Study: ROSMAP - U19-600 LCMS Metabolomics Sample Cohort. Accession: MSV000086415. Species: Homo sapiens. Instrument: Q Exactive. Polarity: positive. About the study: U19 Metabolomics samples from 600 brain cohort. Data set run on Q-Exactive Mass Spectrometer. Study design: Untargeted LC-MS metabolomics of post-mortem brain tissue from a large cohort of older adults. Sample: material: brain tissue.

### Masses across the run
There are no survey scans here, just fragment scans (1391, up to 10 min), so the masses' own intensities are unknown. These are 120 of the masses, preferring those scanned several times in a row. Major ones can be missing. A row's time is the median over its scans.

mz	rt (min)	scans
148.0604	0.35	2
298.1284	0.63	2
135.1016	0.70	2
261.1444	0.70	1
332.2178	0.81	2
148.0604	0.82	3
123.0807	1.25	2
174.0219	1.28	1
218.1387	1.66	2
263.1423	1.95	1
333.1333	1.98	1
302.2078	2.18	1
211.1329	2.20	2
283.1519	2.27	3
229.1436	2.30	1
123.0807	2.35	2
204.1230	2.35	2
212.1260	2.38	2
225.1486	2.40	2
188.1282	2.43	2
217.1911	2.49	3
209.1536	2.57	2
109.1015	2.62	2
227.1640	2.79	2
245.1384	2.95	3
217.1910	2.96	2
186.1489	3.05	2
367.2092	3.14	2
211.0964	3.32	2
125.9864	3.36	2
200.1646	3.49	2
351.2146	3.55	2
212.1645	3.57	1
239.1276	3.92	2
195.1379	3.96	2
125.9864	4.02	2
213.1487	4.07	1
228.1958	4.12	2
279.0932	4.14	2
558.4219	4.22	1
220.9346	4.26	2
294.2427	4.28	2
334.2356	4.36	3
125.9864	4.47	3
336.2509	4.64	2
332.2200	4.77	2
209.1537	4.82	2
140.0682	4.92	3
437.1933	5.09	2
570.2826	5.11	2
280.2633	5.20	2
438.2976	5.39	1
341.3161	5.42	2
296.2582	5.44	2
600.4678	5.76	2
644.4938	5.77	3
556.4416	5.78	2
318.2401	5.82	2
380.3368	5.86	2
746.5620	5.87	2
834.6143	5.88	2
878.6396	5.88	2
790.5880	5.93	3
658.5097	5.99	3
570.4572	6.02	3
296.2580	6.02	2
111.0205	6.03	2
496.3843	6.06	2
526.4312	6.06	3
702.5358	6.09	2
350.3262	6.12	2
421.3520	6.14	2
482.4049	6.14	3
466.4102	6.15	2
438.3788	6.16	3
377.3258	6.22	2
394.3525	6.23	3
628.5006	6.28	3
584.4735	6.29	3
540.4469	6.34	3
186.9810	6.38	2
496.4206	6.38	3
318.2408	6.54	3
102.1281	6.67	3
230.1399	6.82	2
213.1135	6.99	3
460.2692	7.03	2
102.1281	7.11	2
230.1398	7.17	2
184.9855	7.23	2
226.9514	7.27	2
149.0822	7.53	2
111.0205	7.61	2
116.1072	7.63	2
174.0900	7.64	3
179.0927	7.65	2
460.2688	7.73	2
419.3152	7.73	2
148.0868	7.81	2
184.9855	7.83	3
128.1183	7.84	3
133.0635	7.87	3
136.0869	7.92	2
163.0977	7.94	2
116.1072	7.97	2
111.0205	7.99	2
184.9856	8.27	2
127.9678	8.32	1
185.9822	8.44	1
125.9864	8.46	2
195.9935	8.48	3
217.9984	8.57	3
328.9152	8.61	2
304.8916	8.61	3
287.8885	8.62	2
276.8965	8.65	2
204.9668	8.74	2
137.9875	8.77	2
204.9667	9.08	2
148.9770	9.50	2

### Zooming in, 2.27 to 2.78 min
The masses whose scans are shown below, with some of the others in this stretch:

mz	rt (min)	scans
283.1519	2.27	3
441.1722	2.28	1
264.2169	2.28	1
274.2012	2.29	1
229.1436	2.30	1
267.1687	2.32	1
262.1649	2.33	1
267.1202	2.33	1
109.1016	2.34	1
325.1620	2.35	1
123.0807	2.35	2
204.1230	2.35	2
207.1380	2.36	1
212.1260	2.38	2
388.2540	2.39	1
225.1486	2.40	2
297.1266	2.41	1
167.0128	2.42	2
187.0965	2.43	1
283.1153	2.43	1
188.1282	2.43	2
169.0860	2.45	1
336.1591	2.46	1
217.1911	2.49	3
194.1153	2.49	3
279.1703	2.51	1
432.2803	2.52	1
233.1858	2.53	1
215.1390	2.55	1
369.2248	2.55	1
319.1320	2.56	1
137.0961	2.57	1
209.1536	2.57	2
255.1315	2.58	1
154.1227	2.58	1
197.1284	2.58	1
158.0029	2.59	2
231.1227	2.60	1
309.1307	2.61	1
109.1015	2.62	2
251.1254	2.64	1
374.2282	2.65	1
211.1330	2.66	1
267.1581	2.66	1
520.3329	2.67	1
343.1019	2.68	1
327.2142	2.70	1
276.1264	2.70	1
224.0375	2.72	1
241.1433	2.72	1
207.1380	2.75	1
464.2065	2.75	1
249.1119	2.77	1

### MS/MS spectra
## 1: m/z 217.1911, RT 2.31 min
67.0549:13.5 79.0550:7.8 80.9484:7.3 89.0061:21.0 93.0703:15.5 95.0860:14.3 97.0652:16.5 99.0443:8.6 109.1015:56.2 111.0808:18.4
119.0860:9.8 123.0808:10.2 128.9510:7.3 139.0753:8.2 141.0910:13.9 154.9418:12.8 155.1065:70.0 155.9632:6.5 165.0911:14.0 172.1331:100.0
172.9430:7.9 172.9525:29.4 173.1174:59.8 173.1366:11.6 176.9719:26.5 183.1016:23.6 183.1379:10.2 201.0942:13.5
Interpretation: Ion formula probably C11H25N2O2+. Much of the strong signal is not assigned to this ion.

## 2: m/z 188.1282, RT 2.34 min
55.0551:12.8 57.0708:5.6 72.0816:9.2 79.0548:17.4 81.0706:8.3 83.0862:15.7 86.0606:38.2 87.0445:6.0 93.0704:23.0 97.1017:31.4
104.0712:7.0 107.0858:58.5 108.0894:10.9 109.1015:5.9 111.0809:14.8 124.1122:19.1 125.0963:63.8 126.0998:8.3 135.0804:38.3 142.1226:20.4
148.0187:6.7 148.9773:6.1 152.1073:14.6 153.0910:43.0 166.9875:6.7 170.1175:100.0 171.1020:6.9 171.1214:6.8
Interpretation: [M+H]+ of C9H17NO3; best candidate, uncertain: 9-amino-9-oxononanoic acid, NC(=O)CCCCCCCC(=O)O. Confidence 0.50. Likely class: Fatty Acyls.
Structure candidates for C9H17NO3 [M+H]+, most likely first:
  9-amino-9-oxononanoic acid, NC(=O)CCCCCCCC(=O)O, p=0.50
  8-amino-7-oxononanoic acid, CC(N)C(=O)CCCCCC(=O)O, p=0.07
  8-amino-2-methyl-8-oxooctanoic acid, CC(CCCCCC(N)=O)C(=O)O, p=0.05
  other, p=0.38
Peak assignments:
  55.0551 = C4H7+ loss of C5H11NO3
  57.0708 = C4H9+ loss of C5H9NO3
  72.0816 = C4H10N+ loss of C5H8O3
  79.0548 = C6H7+
  81.0706 = C6H9+ loss of C3H9NO3
  83.0862 = C6H11+ loss of C3H7NO3
  86.0606 = C4H8NO+ loss of C5H10O2
  87.0445 = C4H7O2+ loss of C5H11NO
  93.0704 = C7H9+
  97.1017 = C7H13+ loss of C2H5NO3
  104.0712 = C4H10NO2+ loss of C5H8O
  107.0858 = C8H11+
  109.1015 = C8H13+ loss of CH5NO3
  111.0809 = C7H11O+ loss of C2H7NO2
  124.1122 = C8H14N+ loss of CH2O2 + H2O
  125.0963 = C8H13O+ loss of CH5NO2
  135.0804 = C9H11O+ loss of 2 H2O + NH3
  142.1226 = C8H16NO+ loss of CH2O2
  152.1073 = C9H14NO+ loss of 2 H2O
  153.0910 = C9H13O2+ loss of H2O + NH3
  170.1175 = C9H16NO2+ loss of H2O
  171.1020 = C9H15O3+ loss of NH3

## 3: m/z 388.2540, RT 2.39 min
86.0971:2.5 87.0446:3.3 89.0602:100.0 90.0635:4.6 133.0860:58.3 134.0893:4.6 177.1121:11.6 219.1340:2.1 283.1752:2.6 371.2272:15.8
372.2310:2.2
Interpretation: [M+NH4]+ of C16H34O9, probably Octaethylene glycol, OCCOCCOCCOCCOCCOCCOCCOCCO. Confidence 0.90. Likely class: Organooxygen compounds.
Structure candidates for C16H34O9 [M+NH4]+, most likely first:
  Octaethylene glycol, OCCOCCOCCOCCOCCOCCOCCOCCO, p=0.90
  other, p=0.10
Peak assignments:
  89.0602 = C4H9O2+ (*CCOCCO)
  133.0860 = C6H13O3+ (*CCOCCOCCO)
  177.1121 = C8H17O4+ (*CCOCCOCCOCCO)
  371.2272 = C16H35O9+ loss of NH3

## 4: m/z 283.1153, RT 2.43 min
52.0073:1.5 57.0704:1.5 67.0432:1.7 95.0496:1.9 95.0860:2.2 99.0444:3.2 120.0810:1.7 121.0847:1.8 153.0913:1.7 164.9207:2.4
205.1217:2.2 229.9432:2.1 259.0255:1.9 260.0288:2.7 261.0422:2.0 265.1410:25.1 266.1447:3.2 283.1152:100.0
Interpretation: Ion formula C12H20NaO6+; adduct and structure open. This ion alone may not settle the call.

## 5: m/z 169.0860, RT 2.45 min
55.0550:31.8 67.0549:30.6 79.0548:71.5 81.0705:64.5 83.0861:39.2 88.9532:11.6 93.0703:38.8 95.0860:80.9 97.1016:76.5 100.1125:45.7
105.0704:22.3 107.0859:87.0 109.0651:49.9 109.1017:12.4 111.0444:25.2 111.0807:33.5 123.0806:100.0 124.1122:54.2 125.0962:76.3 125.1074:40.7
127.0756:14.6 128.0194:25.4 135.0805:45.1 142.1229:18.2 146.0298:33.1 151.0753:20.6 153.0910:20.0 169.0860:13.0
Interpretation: C9H13O3+; most likely C9H12O3 as [M+H]+. No structure assigned. Confidence 0.83.
Peak assignments:
  55.0550 = C4H7+ loss of C5H6O3
  67.0549 = C5H7+ loss of C4H6O3
  79.0548 = C6H7+ loss of C3H6O3
  81.0705 = C6H9+ loss of C3H4O3
  83.0861 = C6H11+ loss of C3H2O3
  93.0703 = C7H9+ loss of C2H4O3
  95.0860 = C7H11+ loss of C2H2O3
  97.1016 = C7H13+ loss of C2O3
  105.0704 = C8H9+ loss of CH2O2 + H2O
  107.0859 = C8H11+ loss of CH2O3
  109.0651 = C7H9O+ loss of C2H4O2
  111.0444 = C6H7O2+ loss of C3H6O
  111.0807 = C7H11O+ loss of C2H2O2
  123.0806 = C8H11O+ loss of CH2O2
  125.0962 = C8H13O+ loss of CO2
  127.0756 = C7H11O2+ loss of C2H2O
  151.0753 = C9H11O2+ loss of H2O
  169.0860 = C9H13O3+ precursor

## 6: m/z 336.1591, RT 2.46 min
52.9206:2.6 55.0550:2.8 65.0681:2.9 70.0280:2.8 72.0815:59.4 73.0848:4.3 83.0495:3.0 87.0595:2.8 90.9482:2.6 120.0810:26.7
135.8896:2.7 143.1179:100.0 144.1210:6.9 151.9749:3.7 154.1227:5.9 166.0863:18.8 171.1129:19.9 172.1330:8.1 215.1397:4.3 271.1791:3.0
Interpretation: Small ions: 172.1330 C9H18NO2+, 171.1129 C8H15N2O2+, 154.1227 C9H16NO+, 143.1179 C7H15N2O+, 120.0810 C8H10N+. Often a marker: 120.0810 (phenylalanine immonium); isomers are possible.

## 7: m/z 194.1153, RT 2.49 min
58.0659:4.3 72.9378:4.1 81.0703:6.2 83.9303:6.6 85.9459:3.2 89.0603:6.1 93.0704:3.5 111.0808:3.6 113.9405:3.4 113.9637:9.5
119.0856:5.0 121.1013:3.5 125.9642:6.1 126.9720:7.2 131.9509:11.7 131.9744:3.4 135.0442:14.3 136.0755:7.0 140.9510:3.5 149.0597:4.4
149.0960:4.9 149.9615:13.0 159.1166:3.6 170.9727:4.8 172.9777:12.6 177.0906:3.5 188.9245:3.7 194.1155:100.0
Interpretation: Likely inorganic or metal-containing ion. This scan alone may not settle the call. Confidence 0.78.

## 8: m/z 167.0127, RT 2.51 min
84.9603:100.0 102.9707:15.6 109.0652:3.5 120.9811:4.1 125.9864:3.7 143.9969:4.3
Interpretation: Likely inorganic or metal-containing ion. Confidence 0.80.

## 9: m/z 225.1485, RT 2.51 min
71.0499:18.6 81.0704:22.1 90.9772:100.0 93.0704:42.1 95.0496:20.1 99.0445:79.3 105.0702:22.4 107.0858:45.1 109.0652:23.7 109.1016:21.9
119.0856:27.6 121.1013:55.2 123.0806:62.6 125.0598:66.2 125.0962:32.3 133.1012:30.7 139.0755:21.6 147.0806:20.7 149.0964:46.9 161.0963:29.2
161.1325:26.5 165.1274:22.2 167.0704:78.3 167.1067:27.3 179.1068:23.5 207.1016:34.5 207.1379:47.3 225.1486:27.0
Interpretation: Ion formula C13H21O3+; adduct and structure open. Possibly formed in the source. Confidence 1.00.
Peak assignments:
  71.0499 = C4H7O+ loss of C9H14O2
  81.0704 = C6H9+ loss of C7H12O3
  93.0704 = C7H9+ loss of C6H12O3
  95.0496 = C6H7O+ loss of C7H14O2
  99.0445 = C5H7O2+ loss of C8H14O
  105.0702 = C8H9+ loss of C5H12O3
  107.0858 = C8H11+ loss of C5H10O3
  109.0652 = C7H9O+ loss of C6H12O2
  109.1016 = C8H13+ loss of C5H8O3
  119.0856 = C9H11+ loss of C4H10O3
  121.1013 = C9H13+ loss of C4H8O3
  123.0806 = C8H11O+ loss of C5H10O2
  125.0598 = C7H9O2+ loss of C6H12O
  125.0962 = C8H13O+ loss of C5H8O2
  133.1012 = C10H13+ loss of C3H8O3
  139.0755 = C8H11O2+ loss of C5H10O
  147.0806 = C10H11O+
  149.0964 = C10H13O+ loss of C3H8O2
  161.0963 = C11H13O+
  161.1325 = C12H17+ loss of CH2O2 + H2O
  165.1274 = C11H17O+ loss of C2H4O2
  167.0704 = C9H11O3+ loss of C4H10
  167.1067 = C10H15O2+ loss of C3H6O
  179.1068 = C11H15O2+ loss of C2H6O
  207.1379 = C13H19O2+ loss of H2O
  225.1486 = C13H21O3+ precursor

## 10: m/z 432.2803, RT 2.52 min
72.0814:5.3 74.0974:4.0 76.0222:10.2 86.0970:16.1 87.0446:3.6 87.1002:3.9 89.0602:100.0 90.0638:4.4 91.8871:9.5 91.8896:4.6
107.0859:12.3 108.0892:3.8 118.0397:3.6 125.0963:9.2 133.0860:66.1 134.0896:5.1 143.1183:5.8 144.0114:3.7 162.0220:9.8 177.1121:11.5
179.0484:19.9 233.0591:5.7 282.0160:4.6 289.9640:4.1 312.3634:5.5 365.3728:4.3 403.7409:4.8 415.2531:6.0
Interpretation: [M+NH4]+ of C18H38O10; best candidate, uncertain: Nonaethylene glycol, OCCOCCOCCOCCOCCOCCOCCOCCOCCO. Confidence 0.65. Likely class: Organooxygen compounds.
Structure candidates for C18H38O10 [M+NH4]+, most likely first:
  Nonaethylene glycol, OCCOCCOCCOCCOCCOCCOCCOCCOCCO, p=0.65
  other, p=0.35
Peak assignments:
  89.0602 = C4H9O2+
  107.0859 = C8H11+
  125.0963 = C8H13O+
  133.0860 = C6H13O3+
  177.1121 = C8H17O4+

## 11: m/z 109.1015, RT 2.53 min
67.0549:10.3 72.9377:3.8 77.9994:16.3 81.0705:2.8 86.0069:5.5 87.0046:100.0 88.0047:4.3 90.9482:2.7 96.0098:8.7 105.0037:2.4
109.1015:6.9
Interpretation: Ion formula C8H13+; adduct and structure open. This scan alone may not settle the call. Much of the strong signal is not assigned to this ion.

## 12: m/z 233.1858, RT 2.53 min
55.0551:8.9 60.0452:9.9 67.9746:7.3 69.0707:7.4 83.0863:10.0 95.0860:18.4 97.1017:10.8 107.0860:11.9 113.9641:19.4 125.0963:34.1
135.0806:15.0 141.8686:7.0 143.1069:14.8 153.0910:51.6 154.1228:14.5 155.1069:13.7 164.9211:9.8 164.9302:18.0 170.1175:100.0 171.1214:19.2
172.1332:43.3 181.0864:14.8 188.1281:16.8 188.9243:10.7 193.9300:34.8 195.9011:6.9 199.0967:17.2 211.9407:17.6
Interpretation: Ion formula probably C11H25N2O3+. This ion alone may not settle the call. Confidence 0.85.
Peak assignments:
  55.0551 = C4H7+ loss of C7H18N2O3
  60.0452 = C2H6NO+ loss of C9H19NO2
  69.0707 = C5H9+ loss of C6H16N2O3
  83.0863 = C6H11+ loss of C5H14N2O3
  95.0860 = C7H11+
  97.1017 = C7H13+ loss of C4H12N2O3
  107.0860 = C8H11+
  125.0963 = C8H13O+
  143.1069 = C8H15O2+ loss of C3H10N2O
  154.1228 = C9H16NO+
  155.1069 = C9H15O2+
  170.1175 = C9H16NO2+
  172.1332 = C9H18NO2+ loss of C2H7NO
  188.1281 = C9H18NO3+ loss of C2H7N

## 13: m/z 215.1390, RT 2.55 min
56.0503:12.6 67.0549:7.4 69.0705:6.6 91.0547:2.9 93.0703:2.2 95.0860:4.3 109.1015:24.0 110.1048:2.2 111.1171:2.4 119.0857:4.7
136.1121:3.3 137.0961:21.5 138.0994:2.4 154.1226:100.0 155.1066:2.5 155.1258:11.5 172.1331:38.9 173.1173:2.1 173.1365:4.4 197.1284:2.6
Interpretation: [M+H]+ of C10H18N2O3, probably Dethiobiotin, CC1NC(=O)NC1CCCCCC(=O)O. Confidence 0.78.
Structure candidates for C10H18N2O3 [M+H]+, most likely first:
  Dethiobiotin, CC1NC(=O)NC1CCCCCC(=O)O, p=0.78
  other, p=0.22
Peak assignments:
  56.0503 = C3H6N+ loss of C7H13NO3
  67.0549 = C5H7+ loss of C5H12N2O3
  69.0705 = C5H9+ loss of C5H10N2O3
  95.0860 = C7H11+ loss of C3H8N2O3
  109.1015 = C8H13+ loss of C2H6N2O3
  119.0857 = C9H11+
  137.0961 = C9H13O+ loss of CH6N2O2
  154.1226 = C9H16NO+ loss of CH3NO2
  172.1331 = C9H18NO2+ loss of HNCO

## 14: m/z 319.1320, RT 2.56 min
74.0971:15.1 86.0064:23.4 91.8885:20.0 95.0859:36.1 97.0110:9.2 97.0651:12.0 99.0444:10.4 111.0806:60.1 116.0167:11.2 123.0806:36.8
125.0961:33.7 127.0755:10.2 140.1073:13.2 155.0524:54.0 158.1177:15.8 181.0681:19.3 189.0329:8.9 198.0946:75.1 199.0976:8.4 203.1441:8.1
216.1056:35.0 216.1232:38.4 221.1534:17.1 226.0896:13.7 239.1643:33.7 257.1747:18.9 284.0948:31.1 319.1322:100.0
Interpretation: Ion formula probably C13H23N2O5S+. Confidence 0.61.
Structure candidates for C13H22N2O5S [M+H]+, most likely first:
  O=C(O)CCCCCCC1NC(C(=O)NCC(=O)O)CS1 (in silico), p=0.12
  other, p=0.88
Peak assignments:
  74.0971 = C4H12N+
  86.0064 = C3H4NS+
  95.0859 = C7H11+
  97.0110 = C5H5S+
  97.0651 = C6H9O+
  99.0444 = C5H7O2+
  111.0806 = C7H11O+
  116.0167 = C4H6NOS+
  123.0806 = C8H11O+ loss of C5H12N2O4S
  125.0961 = C8H13O+ loss of C5H10N2O4S
  127.0755 = C7H11O2+ loss of C6H12N2O3S
  140.1073 = C8H14NO+ loss of C5H9NO4S
  155.0524 = C8H11OS+ loss of C5H12N2O4
  158.1177 = C8H16NO2+ loss of C5H7NO3S
  181.0681 = C10H13OS+ loss of C3H10N2O4
  189.0329 = C6H9N2O3S+ loss of C7H14O2
  198.0946 = C10H16NOS+ loss of C3H7NO4
  216.1056 = C10H18NO2S+ loss of C3H5NO3
  216.1232 = C10H18NO4+ loss of C3H5NOS
  226.0896 = C11H16NO2S+ loss of C2H7NO3
  284.0948 = C13H18NO4S+ loss of H2O + NH3
  319.1322 = C13H23N2O5S+ precursor

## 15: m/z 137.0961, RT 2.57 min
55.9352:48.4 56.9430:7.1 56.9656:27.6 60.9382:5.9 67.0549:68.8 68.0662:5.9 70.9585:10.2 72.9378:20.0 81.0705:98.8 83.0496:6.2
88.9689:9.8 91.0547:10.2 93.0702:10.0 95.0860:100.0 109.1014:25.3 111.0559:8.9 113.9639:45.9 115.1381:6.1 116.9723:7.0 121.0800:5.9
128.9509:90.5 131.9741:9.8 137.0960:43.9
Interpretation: C9H13O+; most likely C9H12O as [M+H]+. No structure assigned. This scan alone may not settle the call. Confidence 0.89.
Peak assignments:
  67.0549 = C5H7+ loss of C4H6O
  81.0705 = C6H9+ loss of C3H4O
  83.0496 = C5H7O+ loss of C4H6
  91.0547 = C7H7+ loss of C2H6O
  93.0702 = C7H9+ loss of C2H4O
  95.0860 = C7H11+ loss of C2H2O
  109.1014 = C8H13+ loss of CO
  137.0960 = C9H13O+ precursor

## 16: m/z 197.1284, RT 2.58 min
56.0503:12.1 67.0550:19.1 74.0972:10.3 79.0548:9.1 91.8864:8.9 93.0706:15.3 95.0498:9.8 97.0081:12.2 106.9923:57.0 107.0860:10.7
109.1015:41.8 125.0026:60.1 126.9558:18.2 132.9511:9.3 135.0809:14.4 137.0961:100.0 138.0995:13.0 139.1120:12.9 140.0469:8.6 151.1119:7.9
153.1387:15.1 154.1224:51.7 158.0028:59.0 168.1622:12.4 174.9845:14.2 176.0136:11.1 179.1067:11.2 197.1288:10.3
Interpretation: Comes out with scan 13, and together they fit one molecule, C10H18N2O3, as [M+H]+ there and [M+H-H2O]+ here. That would make the ion C10H17N2O2+.
Peak assignments:
  56.0503 = C3H6N+ loss of C7H11NO2
  67.0550 = C5H7+ loss of C5H10N2O2
  74.0972 = C4H12N+ loss of C6H5NO2
  79.0548 = C6H7+ loss of C4H10N2O2
  93.0706 = C7H9+ loss of C3H8N2O2
  95.0498 = C6H7O+ loss of C4H10N2O
  107.0860 = C8H11+ loss of C2H6N2O2
  109.1015 = C8H13+ loss of C2H4N2O2
  135.0809 = C9H11O+ loss of CH6N2O
  137.0961 = C9H13O+ loss of CH4N2O
  139.1120 = C9H15O+ loss of CH2N2O
  153.1387 = C9H17N2+ loss of CO2
  154.1224 = C9H16NO+ loss of HNCO
  197.1288 = C10H17N2O2+ precursor

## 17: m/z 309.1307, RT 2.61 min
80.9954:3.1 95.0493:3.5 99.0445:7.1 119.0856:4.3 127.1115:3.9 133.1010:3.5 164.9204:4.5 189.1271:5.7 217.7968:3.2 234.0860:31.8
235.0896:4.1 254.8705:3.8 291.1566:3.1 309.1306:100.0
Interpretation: Ion formula probably C14H22NaO6+. Confidence 0.55.
Structure candidates for C14H22O6 [M+Na]+, most likely first:
  COc1cc(CCCO)cc(OC)c1OC(CO)CO, p=0.10
  other, p=0.90
Peak assignments:
  80.9954 = C2H2NaO2+
  95.0493 = C6H7O+
  99.0445 = C5H7O2+
  119.0856 = C9H11+ loss of C5H11NaO6
  127.1115 = C8H15O+ loss of C6H7NaO5
  133.1010 = C10H13+ loss of C4H9NaO6
  189.1271 = C13H17O+
  234.0860 = C11H15NaO4+•
  309.1306 = C14H22NaO6+ precursor

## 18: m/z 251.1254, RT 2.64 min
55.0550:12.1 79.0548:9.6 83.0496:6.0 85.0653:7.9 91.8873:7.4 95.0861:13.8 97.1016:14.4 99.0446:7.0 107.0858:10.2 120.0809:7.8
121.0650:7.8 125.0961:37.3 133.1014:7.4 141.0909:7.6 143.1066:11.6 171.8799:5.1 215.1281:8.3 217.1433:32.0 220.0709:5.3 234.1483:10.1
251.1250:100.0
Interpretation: Small ions: 143.1066 C8H15O2+, 141.0909 C8H13O2+, 125.0961 C8H13O+, 120.0809 C8H10N+, 107.0858 C8H11+, 99.0446 C5H7O2+, 97.1016 C7H13+, 95.0861 C7H11+, 85.0653 C5H9O+, 83.0496 C5H7O+, 79.0548 C6H7+. Often a marker: 120.0809 (phenylalanine immonium); isomers are possible.

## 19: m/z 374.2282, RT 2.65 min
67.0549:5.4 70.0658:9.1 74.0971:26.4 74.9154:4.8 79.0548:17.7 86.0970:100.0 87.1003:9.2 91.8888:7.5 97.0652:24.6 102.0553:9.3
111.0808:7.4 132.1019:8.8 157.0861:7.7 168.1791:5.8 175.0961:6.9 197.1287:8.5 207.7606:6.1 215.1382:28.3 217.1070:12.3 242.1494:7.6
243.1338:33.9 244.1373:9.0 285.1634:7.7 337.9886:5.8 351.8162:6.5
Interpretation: Ion formula probably C17H32N3O6+. Confidence 0.53.
Structure candidates for C17H31N3O6 [M+H]+, most likely first:
  Leu-Glu-Leu, CC(C)CC(N)C(=O)NC(CCC(=O)O)C(=O)NC(CC(C)C)C(=O)O, p=0.15
  Glu-Ile-Leu, CCC(C)C(NC(=O)C(N)CCC(=O)O)C(=O)NC(CC(C)C)C(=O)O, p=0.07
  Ile-Glu-Ile, CCC(C)C(N)C(=O)NC(CCC(=O)O)C(=O)NC(C(=O)O)C(C)CC, p=0.06
  Leu-Glu-Ile, CCC(C)C(NC(=O)C(CCC(=O)O)NC(=O)C(N)CC(C)C)C(=O)O, p=0.05
  other, p=0.67
Peak assignments:
  67.0549 = C5H7+
  70.0658 = C4H8N+
  74.0971 = C4H12N+
  79.0548 = C6H7+
  86.0970 = C5H12N+
  97.0652 = C6H9O+
  102.0553 = C4H8NO2+
  111.0808 = C7H11O+
  132.1019 = C6H14NO2+
  157.0861 = C8H13O3+
  175.0961 = C8H15O4+ loss of C9H17N3O2
  197.1287 = C10H17N2O2+ loss of C7H15NO4
  217.1070 = C10H17O5+ loss of C7H15N3O
  242.1494 = C11H20N3O3+ loss of C6H12O3
  243.1338 = C11H19N2O4+ loss of C6H13NO2

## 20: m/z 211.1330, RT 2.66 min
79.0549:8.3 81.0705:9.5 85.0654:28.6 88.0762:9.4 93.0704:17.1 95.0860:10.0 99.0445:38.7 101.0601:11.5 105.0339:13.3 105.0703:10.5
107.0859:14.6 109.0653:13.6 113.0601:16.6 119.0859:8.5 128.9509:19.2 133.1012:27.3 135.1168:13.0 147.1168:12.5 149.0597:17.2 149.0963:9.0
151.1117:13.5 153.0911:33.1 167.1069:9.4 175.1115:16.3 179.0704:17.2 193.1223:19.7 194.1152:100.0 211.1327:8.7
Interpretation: C12H19O3+; most likely C12H18O3 as [M+H]+. No structure assigned. Confidence 0.91.
Peak assignments:
  79.0549 = C6H7+ loss of C6H12O3
  81.0705 = C6H9+ loss of C6H10O3
  85.0654 = C5H9O+ loss of C7H10O2
  93.0704 = C7H9+ loss of C5H10O3
  95.0860 = C7H11+ loss of C5H8O3
  99.0445 = C5H7O2+ loss of C7H12O
  101.0601 = C5H9O2+ loss of C7H10O
  105.0339 = C7H5O+
  105.0703 = C8H9+ loss of C4H10O3
  107.0859 = C8H11+ loss of C4H8O3
  109.0653 = C7H9O+ loss of C5H10O2
  113.0601 = C6H9O2+ loss of C6H10O
  119.0859 = C9H11+ loss of C3H8O3
  133.1012 = C10H13+ loss of C2H6O3
  135.1168 = C10H15+ loss of C2H4O3
  147.1168 = C11H15+ loss of CH2O2 + H2O
  149.0597 = C9H9O2+
  149.0963 = C10H13O+ loss of C2H6O2
  151.1117 = C10H15O+ loss of C2H4O2
  153.0911 = C9H13O2+ loss of C3H6O
  167.1069 = C10H15O2+ loss of C2H4O
  175.1115 = C12H15O+ loss of 2 H2O
  193.1223 = C12H17O2+ loss of H2O
  211.1327 = C12H19O3+ precursor

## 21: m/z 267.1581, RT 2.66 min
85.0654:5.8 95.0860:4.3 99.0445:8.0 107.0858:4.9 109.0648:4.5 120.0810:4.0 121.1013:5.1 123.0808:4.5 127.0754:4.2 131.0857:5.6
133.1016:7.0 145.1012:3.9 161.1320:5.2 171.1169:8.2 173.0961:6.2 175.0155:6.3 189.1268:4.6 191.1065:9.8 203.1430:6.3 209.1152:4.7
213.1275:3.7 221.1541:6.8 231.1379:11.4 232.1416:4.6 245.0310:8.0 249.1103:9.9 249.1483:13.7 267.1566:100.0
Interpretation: Losses from the precursor: H2O to 249.1483, 2 H2O to 231.1379, CH2O2 to 221.1541, CH2O2 + H2O to 203.1430. Small ions: 145.1012 C11H13+, 133.1016 C10H13+, 131.0857 C10H11+, 127.0754 C7H11O2+, 123.0808 C8H11O+, 121.1013 C9H13+, 120.0810 C8H10N+, 109.0648 C7H9O+, 107.0858 C8H11+, 99.0445 C5H7O2+, 95.0860 C7H11+, 85.0654 C5H9O+. Often a marker: 120.0810 (phenylalanine immonium); isomers are possible.

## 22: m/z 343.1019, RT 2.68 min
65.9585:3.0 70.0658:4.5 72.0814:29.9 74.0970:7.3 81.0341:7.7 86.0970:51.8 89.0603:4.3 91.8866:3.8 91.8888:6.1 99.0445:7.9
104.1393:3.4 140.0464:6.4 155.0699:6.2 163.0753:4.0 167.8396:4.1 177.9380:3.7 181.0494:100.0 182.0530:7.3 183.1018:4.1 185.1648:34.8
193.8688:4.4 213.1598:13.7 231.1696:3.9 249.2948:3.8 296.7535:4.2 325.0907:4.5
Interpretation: Losses from the precursor: C6H10O5 to 181.0494. Small ions: 99.0445 C5H7O2+, 86.0970 C5H12N+, 81.0341 C5H5O+, 74.0970 C4H12N+. Often a marker: 86.0970 (leucine or isoleucine immonium); isomers are possible.

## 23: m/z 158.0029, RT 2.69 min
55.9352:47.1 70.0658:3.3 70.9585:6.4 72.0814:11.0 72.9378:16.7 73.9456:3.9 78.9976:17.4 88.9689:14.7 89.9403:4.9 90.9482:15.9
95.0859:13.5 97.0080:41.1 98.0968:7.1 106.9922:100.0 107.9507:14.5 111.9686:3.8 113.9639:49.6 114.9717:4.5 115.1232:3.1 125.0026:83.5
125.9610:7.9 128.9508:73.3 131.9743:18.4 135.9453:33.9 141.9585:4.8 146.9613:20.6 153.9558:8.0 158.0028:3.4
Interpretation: Probably not a sample metabolite as such: iron adduct ion, FeC5H10O2+. This scan alone may not settle the call. Confidence 0.95.

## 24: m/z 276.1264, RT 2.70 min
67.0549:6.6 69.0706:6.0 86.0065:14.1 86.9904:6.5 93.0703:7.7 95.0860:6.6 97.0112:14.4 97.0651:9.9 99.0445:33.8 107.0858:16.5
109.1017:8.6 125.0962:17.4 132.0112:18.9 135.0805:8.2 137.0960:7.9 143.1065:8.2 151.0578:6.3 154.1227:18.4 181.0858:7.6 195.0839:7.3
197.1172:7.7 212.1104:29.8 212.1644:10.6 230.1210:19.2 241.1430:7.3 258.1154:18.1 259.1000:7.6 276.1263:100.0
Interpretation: [M+H]+ of C12H21NO4S; best candidate, uncertain: 2-(7-carboxyheptyl)-1,3-thiazolidine-4-carboxylic acid, O=C(O)CCCCCCCC1NC(C(=O)O)CS1. Confidence 0.54. Likely class: Carboxylic acids and derivatives.
Structure candidates for C12H21NO4S [M+H]+, most likely first:
  2-(7-carboxyheptyl)-1,3-thiazolidine-4-carboxylic acid, O=C(O)CCCCCCCC1NC(C(=O)O)CS1, p=0.54
  other, p=0.46
Peak assignments:
  67.0549 = C5H7+
  69.0706 = C5H9+
  86.0065 = C3H4NS+ loss of C9H18O4
  86.9904 = C3H3OS+ loss of C9H19NO3
  93.0703 = C7H9+ loss of C5H13NO4S
  95.0860 = C7H11+ loss of C5H11NO4S
  97.0112 = C5H5S+ loss of C7H17NO4
  97.0651 = C6H9O+ loss of C6H13NO3S
  99.0445 = C5H7O2+ loss of C7H15NO2S
  107.0858 = C8H11+ loss of C4H11NO4S
  109.1017 = C8H13+ loss of C4H9NO4S
  125.0962 = C8H13O+ loss of C4H9NO3S
  132.0112 = C4H6NO2S+ loss of C8H16O2
  135.0805 = C9H11O+
  137.0960 = C9H13O+ loss of C3H9NO3S
  143.1065 = C8H15O2+ loss of C4H7NO2S
  151.0578 = C9H11S+
  154.1227 = C9H16NO+ loss of C3H6O3S
  181.0858 = C10H13O3+
  195.0839 = C11H15OS+
  197.1172 = C11H17O3+ loss of CH5NOS
  212.1104 = C11H18NOS+ loss of CH2O2 + H2O
  212.1644 = C12H22NO2+ loss of O2S
  230.1210 = C11H20NO2S+ loss of CH2O2
  258.1154 = C12H20NO3S+ loss of H2O
  259.1000 = C12H19O4S+ loss of NH3
  276.1263 = C12H22NO4S+ precursor

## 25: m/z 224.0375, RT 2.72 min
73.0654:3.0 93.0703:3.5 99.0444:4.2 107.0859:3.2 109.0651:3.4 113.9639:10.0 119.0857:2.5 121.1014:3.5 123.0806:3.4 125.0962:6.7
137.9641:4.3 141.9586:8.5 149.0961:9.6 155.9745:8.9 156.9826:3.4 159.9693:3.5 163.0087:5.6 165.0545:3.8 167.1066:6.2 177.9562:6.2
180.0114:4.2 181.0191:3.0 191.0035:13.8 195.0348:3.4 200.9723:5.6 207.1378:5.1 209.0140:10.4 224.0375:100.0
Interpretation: C10H10NO3S+; most likely C10H9NO3S as [M+H]+. No structure assigned. Confidence 0.83.
Peak assignments:
  93.0703 = C7H9+ loss of C3HNO3S
  99.0444 = C5H7O2+ loss of C5H3NOS
  109.0651 = C7H9O+ loss of C3HNO2S
  113.9639 = C3NO2S+ loss of C7H10O
  141.9586 = C4NO3S+ loss of C6H10
  156.9826 = C5H3NO3S+•
  163.0087 = C8H5NOS+•
  165.0545 = C9H9O3+ loss of CHNS
  180.0114 = C8H6NO2S+ loss of C2H4O
  181.0191 = C8H7NO2S+•
  191.0035 = C9H5NO2S+•
  195.0348 = C9H9NO2S+•
  209.0140 = C9H7NO3S+•
  224.0375 = C10H10NO3S+ precursor

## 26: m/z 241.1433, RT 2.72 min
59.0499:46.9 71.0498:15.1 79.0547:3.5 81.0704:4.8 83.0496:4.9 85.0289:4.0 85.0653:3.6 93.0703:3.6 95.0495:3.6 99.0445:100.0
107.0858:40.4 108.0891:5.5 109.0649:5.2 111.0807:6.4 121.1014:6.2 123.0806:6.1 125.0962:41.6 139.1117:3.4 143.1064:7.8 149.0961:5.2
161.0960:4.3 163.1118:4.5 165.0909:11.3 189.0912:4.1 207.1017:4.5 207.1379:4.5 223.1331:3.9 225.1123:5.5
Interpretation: C13H21O4+; most likely C13H20O4 as [M+H]+. No structure assigned. Confidence 0.85.
Structure candidates for C13H20O4 [M+H]+, most likely first:
  6,6-dimethylundecane-2,5,7,10-tetrone, CC(=O)CCC(=O)C(C)(C)C(=O)CCC(C)=O (in silico), p=0.13
  tridecane-2,5,9,12-tetrone, CC(=O)CCC(=O)CCCC(=O)CCC(C)=O, p=0.08
  CC12CCC3(OO1)C(C)(C)CCC(=O)C3(C)O2, p=0.03
  other, p=0.76
Peak assignments:
  59.0499 = C3H7O+ loss of C10H14O3
  71.0498 = C4H7O+ loss of C9H14O3
  81.0704 = C6H9+ loss of C7H12O4
  83.0496 = C5H7O+ loss of C8H14O3
  85.0289 = C4H5O2+ loss of C9H16O2
  99.0445 = C5H7O2+ loss of C8H14O2
  107.0858 = C8H11+ loss of C5H10O4
  109.0649 = C7H9O+ loss of C6H12O3
  111.0807 = C7H11O+ loss of C6H10O3
  121.1014 = C9H13+ loss of C4H8O4
  123.0806 = C8H11O+ loss of C5H10O3
  125.0962 = C8H13O+ loss of C5H8O3
  143.1064 = C8H15O2+ loss of C5H6O2
  149.0961 = C10H13O+ loss of C3H8O3
  161.0960 = C11H13O+
  163.1118 = C11H15O+ loss of C2H6O3
  165.0909 = C10H13O2+ loss of C3H8O2
  189.0912 = C12H13O2+
  207.1017 = C12H15O3+
  225.1123 = C12H17O4+ loss of CH4

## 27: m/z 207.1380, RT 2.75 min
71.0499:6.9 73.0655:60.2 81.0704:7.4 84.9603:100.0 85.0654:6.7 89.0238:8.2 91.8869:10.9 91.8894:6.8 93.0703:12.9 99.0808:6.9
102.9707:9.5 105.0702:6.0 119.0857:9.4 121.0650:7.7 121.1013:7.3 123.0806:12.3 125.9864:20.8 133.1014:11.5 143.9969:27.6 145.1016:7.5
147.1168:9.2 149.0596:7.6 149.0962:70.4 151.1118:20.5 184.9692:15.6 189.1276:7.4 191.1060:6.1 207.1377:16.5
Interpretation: Ion formula C13H19O2+; adduct and structure open. Possibly formed in the source. Confidence 0.99.
Peak assignments:
  71.0499 = C4H7O+ loss of C9H12O
  73.0655 = C4H9O+ loss of C9H10O
  81.0704 = C6H9+ loss of C7H10O2
  85.0654 = C5H9O+ loss of C8H10O
  93.0703 = C7H9+ loss of C6H10O2
  99.0808 = C6H11O+ loss of C7H8O
  105.0702 = C8H9+ loss of C5H10O2
  119.0857 = C9H11+ loss of C4H8O2
  121.0650 = C8H9O+ loss of C5H10O
  121.1013 = C9H13+ loss of C4H6O2
  123.0806 = C8H11O+ loss of C5H8O
  133.1014 = C10H13+ loss of C3H6O2
  145.1016 = C11H13+ loss of C2H6O2
  147.1168 = C11H15+ loss of C2H4O2
  149.0596 = C9H9O2+ loss of C4H10
  149.0962 = C10H13O+ loss of C3H6O
  151.1118 = C10H15O+ loss of C3H4O
  189.1276 = C13H17O+ loss of H2O
  191.1060 = C12H15O2+ loss of CH4
  207.1377 = C13H19O2+ precursor

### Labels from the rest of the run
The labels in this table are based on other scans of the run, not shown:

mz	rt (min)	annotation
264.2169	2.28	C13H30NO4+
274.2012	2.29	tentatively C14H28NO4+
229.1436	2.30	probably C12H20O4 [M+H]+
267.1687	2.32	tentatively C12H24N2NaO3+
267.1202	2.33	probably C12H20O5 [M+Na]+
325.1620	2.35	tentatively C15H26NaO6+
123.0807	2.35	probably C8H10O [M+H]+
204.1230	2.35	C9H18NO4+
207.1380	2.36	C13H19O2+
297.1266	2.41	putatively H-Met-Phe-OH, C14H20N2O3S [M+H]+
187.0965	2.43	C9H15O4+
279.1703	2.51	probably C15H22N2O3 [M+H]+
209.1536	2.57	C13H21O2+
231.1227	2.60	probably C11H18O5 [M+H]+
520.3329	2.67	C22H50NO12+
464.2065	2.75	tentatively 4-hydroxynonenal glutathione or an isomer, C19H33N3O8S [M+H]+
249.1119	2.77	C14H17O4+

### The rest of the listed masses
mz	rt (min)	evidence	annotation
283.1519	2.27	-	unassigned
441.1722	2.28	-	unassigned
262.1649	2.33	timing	probably [M+NH4]+ of the molecule that gives 267.1202 (C12H20O5)
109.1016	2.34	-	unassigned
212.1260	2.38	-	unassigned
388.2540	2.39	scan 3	likely Octaethylene glycol, C16H34O9 [M+NH4]+, usually a lab contaminant
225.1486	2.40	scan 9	C13H21O3+
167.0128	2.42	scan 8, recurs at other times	probably an inorganic or metal-containing ion (perhaps background, or a peak's tail)
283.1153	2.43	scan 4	probably C12H20NaO6+
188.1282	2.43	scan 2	tentatively 9-amino-9-oxononanoic acid, C9H17NO3 [M+H]+
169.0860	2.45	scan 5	probably C9H12O3 [M+H]+
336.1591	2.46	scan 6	unassigned
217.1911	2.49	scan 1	tentatively C11H25N2O2+ (the spectrum may be mixed)
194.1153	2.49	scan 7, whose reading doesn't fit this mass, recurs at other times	unassigned (perhaps background, or a peak's tail)
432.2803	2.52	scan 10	tentatively Nonaethylene glycol, C18H38O10 [M+NH4]+, usually a lab contaminant
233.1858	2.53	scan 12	tentatively C11H25N2O3+
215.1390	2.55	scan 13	likely Dethiobiotin, C10H18N2O3 [M+H]+
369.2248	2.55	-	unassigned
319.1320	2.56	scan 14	tentatively C13H23N2O5S+
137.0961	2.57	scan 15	probably C9H12O [M+H]+
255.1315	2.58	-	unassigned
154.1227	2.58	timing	probably [M+NH4]+ of the molecule that gives 137.0961 (C9H12O)
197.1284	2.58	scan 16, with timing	probably [M+H-H2O]+ of the molecule that gives 215.1390 (likely Dethiobiotin)
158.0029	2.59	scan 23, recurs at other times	probably an iron adduct ion (perhaps background, or a peak's tail)
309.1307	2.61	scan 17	tentatively C14H22NaO6+
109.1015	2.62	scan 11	probably C8H13+ (the spectrum may be mixed)
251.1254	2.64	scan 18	unassigned
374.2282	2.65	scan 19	tentatively C17H32N3O6+
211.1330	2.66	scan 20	probably C12H18O3 [M+H]+
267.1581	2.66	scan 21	unassigned
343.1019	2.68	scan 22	unassigned
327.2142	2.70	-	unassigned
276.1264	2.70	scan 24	tentatively 2-(7-carboxyheptyl)-1,3-thiazolidine-4-carboxylic acid, C12H21NO4S [M+H]+
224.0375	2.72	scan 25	probably C10H9NO3S [M+H]+
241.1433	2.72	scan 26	probably C13H20O4 [M+H]+
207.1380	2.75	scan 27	C13H19O2+

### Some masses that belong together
- At 2.33 min, 2 masses probably come from one molecule, C12H20O5: 267.1202 [M+Na]+ and 262.1649 [M+NH4]+.
- At 2.55 min, 2 masses probably come from one molecule, likely Dethiobiotin (C10H18N2O3): 215.1390 [M+H]+ and 197.1284 [M+H-H2O]+.
- At 2.57 min, 2 masses probably come from one molecule, C9H12O: 137.0961 [M+H]+ and 154.1227 [M+NH4]+.